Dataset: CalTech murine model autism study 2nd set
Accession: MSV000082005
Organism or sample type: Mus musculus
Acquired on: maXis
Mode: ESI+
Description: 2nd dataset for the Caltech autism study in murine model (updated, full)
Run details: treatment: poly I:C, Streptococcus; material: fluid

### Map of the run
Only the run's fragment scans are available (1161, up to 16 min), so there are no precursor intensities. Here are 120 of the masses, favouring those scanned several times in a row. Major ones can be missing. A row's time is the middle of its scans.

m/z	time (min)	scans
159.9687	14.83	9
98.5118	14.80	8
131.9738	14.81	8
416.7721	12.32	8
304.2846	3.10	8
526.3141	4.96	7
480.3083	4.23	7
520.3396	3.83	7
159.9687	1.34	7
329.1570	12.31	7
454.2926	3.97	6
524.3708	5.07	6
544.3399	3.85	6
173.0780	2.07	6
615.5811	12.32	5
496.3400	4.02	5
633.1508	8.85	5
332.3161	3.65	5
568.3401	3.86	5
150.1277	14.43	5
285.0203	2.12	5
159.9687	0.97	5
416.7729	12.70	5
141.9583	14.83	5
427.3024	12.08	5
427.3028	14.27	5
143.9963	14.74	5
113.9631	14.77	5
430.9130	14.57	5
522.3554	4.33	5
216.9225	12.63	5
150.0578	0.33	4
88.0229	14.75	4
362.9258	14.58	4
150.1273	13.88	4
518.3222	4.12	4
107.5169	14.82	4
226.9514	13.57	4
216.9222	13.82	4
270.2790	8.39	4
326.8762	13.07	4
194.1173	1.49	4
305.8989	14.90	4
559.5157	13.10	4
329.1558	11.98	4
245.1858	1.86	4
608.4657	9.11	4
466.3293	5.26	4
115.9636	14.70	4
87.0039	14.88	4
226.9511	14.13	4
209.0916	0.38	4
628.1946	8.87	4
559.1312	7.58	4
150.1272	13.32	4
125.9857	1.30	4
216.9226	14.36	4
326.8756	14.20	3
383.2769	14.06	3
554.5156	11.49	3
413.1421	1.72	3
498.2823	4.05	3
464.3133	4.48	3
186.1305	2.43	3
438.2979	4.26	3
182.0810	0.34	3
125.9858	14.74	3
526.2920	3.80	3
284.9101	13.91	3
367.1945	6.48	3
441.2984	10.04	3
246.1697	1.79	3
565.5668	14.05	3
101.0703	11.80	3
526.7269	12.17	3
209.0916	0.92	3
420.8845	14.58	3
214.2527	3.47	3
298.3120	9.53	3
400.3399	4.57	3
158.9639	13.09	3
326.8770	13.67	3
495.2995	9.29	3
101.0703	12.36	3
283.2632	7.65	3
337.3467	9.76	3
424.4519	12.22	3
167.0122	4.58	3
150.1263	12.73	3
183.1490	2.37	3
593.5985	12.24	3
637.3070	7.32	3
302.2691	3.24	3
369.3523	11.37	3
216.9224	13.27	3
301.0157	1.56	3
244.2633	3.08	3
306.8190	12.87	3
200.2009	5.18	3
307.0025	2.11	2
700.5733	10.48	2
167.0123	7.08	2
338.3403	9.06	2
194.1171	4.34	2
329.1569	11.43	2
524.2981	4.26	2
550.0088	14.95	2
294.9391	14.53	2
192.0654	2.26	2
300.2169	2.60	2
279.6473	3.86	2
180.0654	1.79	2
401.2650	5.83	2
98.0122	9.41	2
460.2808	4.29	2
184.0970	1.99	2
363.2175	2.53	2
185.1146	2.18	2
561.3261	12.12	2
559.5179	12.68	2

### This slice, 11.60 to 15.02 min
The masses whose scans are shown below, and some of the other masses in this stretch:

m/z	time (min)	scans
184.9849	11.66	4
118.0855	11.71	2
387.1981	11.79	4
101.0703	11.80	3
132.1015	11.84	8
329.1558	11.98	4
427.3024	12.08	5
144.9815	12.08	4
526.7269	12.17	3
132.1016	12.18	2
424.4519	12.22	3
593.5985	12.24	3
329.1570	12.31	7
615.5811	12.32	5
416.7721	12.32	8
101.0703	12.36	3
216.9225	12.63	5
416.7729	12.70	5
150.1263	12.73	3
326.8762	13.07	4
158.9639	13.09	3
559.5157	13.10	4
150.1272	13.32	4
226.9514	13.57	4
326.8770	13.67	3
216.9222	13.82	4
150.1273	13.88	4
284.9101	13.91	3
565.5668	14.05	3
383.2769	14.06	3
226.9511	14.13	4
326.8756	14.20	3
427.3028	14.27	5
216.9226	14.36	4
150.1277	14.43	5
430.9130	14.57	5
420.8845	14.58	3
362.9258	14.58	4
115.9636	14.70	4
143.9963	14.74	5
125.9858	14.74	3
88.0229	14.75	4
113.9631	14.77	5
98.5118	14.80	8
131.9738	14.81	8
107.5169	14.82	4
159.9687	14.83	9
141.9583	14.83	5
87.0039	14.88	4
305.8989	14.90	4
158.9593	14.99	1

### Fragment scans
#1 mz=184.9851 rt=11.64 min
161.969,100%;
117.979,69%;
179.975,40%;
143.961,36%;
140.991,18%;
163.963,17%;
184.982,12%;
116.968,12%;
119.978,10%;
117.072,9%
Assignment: Likely inorganic or metal-containing ion.

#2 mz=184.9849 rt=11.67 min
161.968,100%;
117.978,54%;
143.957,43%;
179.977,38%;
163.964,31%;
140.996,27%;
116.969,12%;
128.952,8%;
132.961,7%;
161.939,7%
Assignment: Likely inorganic or metal-containing ion.

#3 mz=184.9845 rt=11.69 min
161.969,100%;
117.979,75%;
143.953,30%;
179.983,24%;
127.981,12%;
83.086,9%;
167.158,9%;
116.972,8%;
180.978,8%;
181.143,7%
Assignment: Likely inorganic or metal-containing ion. This scan alone may not settle the call.

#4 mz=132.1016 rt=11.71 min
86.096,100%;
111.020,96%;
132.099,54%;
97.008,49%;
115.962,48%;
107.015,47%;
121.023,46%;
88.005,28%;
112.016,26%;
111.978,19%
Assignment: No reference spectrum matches. Formula: undetermined. Precursor loses CH2O2 to 86.096.

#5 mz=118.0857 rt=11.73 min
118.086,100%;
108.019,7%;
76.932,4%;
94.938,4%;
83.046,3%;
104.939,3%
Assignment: Ion formula probably C5H12NO2+.

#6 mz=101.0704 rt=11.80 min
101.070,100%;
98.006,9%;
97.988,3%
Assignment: Ion formula probably C4H9N2O+. This scan alone may not settle the call.

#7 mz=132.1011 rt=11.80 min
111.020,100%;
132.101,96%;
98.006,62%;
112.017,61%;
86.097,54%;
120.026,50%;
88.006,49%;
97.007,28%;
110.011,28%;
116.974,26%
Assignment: Ion formula probably C6H14NO2+. This scan alone may not settle the call. Much of the strong signal is not assigned to this ion.

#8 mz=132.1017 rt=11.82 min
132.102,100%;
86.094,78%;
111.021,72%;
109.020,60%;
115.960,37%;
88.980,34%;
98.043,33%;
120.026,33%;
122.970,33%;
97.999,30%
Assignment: Ion formula C6H14NO2+; adduct and structure open. Much of the strong signal is not assigned to this ion.

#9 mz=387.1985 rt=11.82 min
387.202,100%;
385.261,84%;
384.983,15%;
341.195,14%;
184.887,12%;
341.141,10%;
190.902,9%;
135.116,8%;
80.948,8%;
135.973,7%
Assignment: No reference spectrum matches. Formula: undetermined.

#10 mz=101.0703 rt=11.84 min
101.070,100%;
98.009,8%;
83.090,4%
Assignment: Ion formula probably C4H9N2O+. This scan alone may not settle the call.

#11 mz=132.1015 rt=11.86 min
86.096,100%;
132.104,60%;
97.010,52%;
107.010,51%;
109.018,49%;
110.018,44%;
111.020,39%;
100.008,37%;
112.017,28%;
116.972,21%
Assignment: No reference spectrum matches. Formula: undetermined. Precursor loses CH2O2 to 86.096.

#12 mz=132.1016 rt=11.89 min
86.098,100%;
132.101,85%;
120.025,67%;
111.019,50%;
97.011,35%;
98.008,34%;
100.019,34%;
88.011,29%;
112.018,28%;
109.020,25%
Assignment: Ion formula C6H14NO2+; adduct and structure open. Much of the strong signal is not assigned to this ion.

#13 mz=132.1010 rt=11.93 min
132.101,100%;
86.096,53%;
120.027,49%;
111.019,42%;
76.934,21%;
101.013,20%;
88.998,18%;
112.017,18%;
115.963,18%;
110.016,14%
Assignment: Ion formula probably C6H14NO2+. This scan alone may not settle the call. Much of the strong signal is not assigned to this ion.

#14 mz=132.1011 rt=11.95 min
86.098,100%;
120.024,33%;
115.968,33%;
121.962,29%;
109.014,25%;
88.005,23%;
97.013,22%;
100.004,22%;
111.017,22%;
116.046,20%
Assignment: Ion formula probably C6H14NO2+. This scan alone may not settle the call. Much of the strong signal is not assigned to this ion.

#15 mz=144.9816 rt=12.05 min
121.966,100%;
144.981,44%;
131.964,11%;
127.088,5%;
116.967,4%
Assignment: Likely inorganic or metal-containing ion.

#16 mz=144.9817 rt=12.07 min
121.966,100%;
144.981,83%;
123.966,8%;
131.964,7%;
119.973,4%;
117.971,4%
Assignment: Likely inorganic or metal-containing ion.

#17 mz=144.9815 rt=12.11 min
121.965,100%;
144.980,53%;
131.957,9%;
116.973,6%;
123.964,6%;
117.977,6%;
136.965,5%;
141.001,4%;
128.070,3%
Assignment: Likely inorganic or metal-containing ion.

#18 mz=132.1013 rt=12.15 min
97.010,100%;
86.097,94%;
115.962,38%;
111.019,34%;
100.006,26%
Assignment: Ion formula probably C6H14NO2+. Much of the strong signal is not assigned to this ion.

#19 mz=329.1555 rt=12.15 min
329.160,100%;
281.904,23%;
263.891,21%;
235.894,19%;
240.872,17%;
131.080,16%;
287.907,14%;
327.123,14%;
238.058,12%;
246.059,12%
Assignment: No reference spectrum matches. Formula: undetermined.

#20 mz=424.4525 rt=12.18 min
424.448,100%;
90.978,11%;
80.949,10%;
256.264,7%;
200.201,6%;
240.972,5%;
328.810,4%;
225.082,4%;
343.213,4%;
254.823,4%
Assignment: Ion formula probably C28H58NO+. This scan alone may not settle the call.

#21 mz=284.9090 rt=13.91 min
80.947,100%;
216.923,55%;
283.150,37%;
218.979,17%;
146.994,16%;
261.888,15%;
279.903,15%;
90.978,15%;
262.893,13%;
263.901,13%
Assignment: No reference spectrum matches. Formula: undetermined.

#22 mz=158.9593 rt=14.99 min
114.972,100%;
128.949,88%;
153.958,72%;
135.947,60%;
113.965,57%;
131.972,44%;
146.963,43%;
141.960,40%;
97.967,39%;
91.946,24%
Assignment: Likely inorganic or metal-containing ion.

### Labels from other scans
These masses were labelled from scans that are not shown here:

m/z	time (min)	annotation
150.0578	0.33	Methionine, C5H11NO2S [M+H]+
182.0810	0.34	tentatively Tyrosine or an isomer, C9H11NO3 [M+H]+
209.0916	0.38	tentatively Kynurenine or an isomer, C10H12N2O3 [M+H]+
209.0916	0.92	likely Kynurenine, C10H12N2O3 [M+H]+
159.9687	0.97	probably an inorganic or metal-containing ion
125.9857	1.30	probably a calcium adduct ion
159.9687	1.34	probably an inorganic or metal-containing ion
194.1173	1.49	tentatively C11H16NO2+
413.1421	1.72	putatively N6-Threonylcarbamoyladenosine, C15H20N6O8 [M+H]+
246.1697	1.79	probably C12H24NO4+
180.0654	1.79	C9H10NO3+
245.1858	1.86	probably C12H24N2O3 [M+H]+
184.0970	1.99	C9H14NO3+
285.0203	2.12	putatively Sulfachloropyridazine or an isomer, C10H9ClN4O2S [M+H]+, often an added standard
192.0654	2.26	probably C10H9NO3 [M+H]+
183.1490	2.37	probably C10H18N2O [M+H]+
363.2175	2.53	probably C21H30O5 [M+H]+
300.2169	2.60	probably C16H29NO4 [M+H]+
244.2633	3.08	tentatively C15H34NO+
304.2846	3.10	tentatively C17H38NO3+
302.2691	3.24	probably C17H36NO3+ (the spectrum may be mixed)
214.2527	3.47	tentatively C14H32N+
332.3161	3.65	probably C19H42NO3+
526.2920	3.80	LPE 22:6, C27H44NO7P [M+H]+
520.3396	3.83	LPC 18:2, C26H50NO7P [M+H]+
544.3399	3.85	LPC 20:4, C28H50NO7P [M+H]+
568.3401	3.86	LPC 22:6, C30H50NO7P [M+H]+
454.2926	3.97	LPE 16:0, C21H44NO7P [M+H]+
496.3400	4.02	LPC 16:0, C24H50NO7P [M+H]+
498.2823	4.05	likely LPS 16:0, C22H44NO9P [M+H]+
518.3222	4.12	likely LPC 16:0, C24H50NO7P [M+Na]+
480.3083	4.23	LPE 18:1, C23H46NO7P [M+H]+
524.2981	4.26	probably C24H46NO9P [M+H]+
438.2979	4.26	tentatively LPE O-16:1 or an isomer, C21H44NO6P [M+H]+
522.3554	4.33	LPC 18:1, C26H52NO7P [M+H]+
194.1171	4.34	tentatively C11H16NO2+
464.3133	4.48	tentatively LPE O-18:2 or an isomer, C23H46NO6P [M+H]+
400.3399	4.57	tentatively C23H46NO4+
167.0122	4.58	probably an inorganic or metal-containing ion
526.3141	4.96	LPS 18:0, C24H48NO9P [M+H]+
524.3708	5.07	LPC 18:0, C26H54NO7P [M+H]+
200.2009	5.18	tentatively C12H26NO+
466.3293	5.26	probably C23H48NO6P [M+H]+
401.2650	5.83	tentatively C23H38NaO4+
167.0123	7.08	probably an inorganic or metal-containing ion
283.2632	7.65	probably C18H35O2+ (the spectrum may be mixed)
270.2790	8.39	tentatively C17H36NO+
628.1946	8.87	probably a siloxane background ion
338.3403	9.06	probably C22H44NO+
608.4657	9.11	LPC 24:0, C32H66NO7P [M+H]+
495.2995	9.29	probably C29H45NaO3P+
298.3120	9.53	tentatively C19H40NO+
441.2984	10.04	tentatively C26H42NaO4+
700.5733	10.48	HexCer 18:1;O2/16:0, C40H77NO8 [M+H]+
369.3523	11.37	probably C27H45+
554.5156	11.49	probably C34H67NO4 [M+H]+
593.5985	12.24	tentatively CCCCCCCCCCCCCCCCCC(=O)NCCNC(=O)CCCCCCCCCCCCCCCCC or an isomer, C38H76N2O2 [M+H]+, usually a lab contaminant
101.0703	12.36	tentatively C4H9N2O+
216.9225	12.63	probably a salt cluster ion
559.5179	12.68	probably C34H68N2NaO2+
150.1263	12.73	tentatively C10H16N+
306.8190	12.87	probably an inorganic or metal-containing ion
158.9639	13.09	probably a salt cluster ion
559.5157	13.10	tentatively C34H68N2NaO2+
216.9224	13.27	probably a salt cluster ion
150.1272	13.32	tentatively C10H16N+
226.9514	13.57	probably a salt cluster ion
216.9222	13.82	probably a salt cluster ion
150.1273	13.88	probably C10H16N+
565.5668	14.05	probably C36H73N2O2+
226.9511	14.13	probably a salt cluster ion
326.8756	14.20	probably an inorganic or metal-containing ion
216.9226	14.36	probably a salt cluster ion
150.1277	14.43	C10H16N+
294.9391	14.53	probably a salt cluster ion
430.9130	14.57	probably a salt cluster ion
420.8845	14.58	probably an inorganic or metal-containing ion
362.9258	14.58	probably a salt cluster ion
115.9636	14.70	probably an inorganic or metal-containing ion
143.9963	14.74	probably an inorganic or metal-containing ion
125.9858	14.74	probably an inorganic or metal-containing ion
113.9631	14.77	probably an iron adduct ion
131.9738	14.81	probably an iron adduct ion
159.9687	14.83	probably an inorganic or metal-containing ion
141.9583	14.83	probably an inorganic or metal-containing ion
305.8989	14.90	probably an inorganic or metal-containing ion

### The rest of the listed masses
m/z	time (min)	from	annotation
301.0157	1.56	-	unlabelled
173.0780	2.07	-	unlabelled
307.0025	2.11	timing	probably [M+Na]+ of the molecule that gives 285.0203 (putatively Sulfachloropyridazine or an isomer), often an added standard
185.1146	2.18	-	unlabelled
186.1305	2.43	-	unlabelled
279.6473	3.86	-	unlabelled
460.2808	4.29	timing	probably [M+Na]+ of the molecule that gives 438.2979 (tentatively LPE O-16:1 or an isomer)
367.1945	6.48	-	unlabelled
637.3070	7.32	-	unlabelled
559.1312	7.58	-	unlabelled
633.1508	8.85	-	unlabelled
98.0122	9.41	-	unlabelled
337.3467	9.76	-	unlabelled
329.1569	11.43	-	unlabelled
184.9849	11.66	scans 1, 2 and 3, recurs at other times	probably an inorganic or metal-containing ion (perhaps background, or a peak's tail)
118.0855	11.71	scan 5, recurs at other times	tentatively C5H12NO2+ (perhaps background, or a peak's tail)
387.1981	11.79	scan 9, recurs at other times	unlabelled (perhaps background, or a peak's tail)
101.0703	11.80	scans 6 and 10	tentatively C4H9N2O+
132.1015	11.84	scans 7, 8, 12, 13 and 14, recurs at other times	tentatively C6H14NO2+ (the spectrum may be mixed) (perhaps background, or a peak's tail)
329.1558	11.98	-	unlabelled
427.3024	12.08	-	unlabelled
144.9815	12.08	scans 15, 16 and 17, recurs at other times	probably an inorganic or metal-containing ion (perhaps background, or a peak's tail)
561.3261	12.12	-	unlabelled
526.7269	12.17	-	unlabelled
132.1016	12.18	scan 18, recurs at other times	tentatively C6H14NO2+ (the spectrum may be mixed) (perhaps background, or a peak's tail)
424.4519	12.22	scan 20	tentatively C28H58NO+
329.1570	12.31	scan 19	unlabelled
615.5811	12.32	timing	probably [M+Na]+ of the molecule that gives 593.5985 (C38H76N2O2), usually a lab contaminant
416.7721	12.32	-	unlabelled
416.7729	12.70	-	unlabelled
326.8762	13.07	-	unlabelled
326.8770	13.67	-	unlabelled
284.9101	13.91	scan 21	unlabelled
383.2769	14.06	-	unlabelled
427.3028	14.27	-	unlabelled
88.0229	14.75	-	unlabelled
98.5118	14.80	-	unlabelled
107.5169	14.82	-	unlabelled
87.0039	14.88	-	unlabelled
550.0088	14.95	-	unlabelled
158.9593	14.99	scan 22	probably an inorganic or metal-containing ion

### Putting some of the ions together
- At 2.12 min, 2 masses probably come from one molecule, putatively Sulfachloropyridazine or an isomer (C10H9ClN4O2S), often an added standard: 285.0203 [M+H]+ and 307.0025 [M+Na]+.
- At 4.26 min, 2 masses probably come from one molecule, tentatively LPE O-16:1 or an isomer (C21H44NO6P): 438.2979 [M+H]+ and 460.2808 [M+Na]+.
- At 12.24 min, 2 masses probably come from one molecule, tentatively CCCCCCCCCCCCCCCCCC(=O)NCCNC(=O)CCCCCCCCCCCCCCCCC or an isomer (C38H76N2O2), usually a lab contaminant: 593.5985 [M+H]+ and 615.5811 [M+Na]+.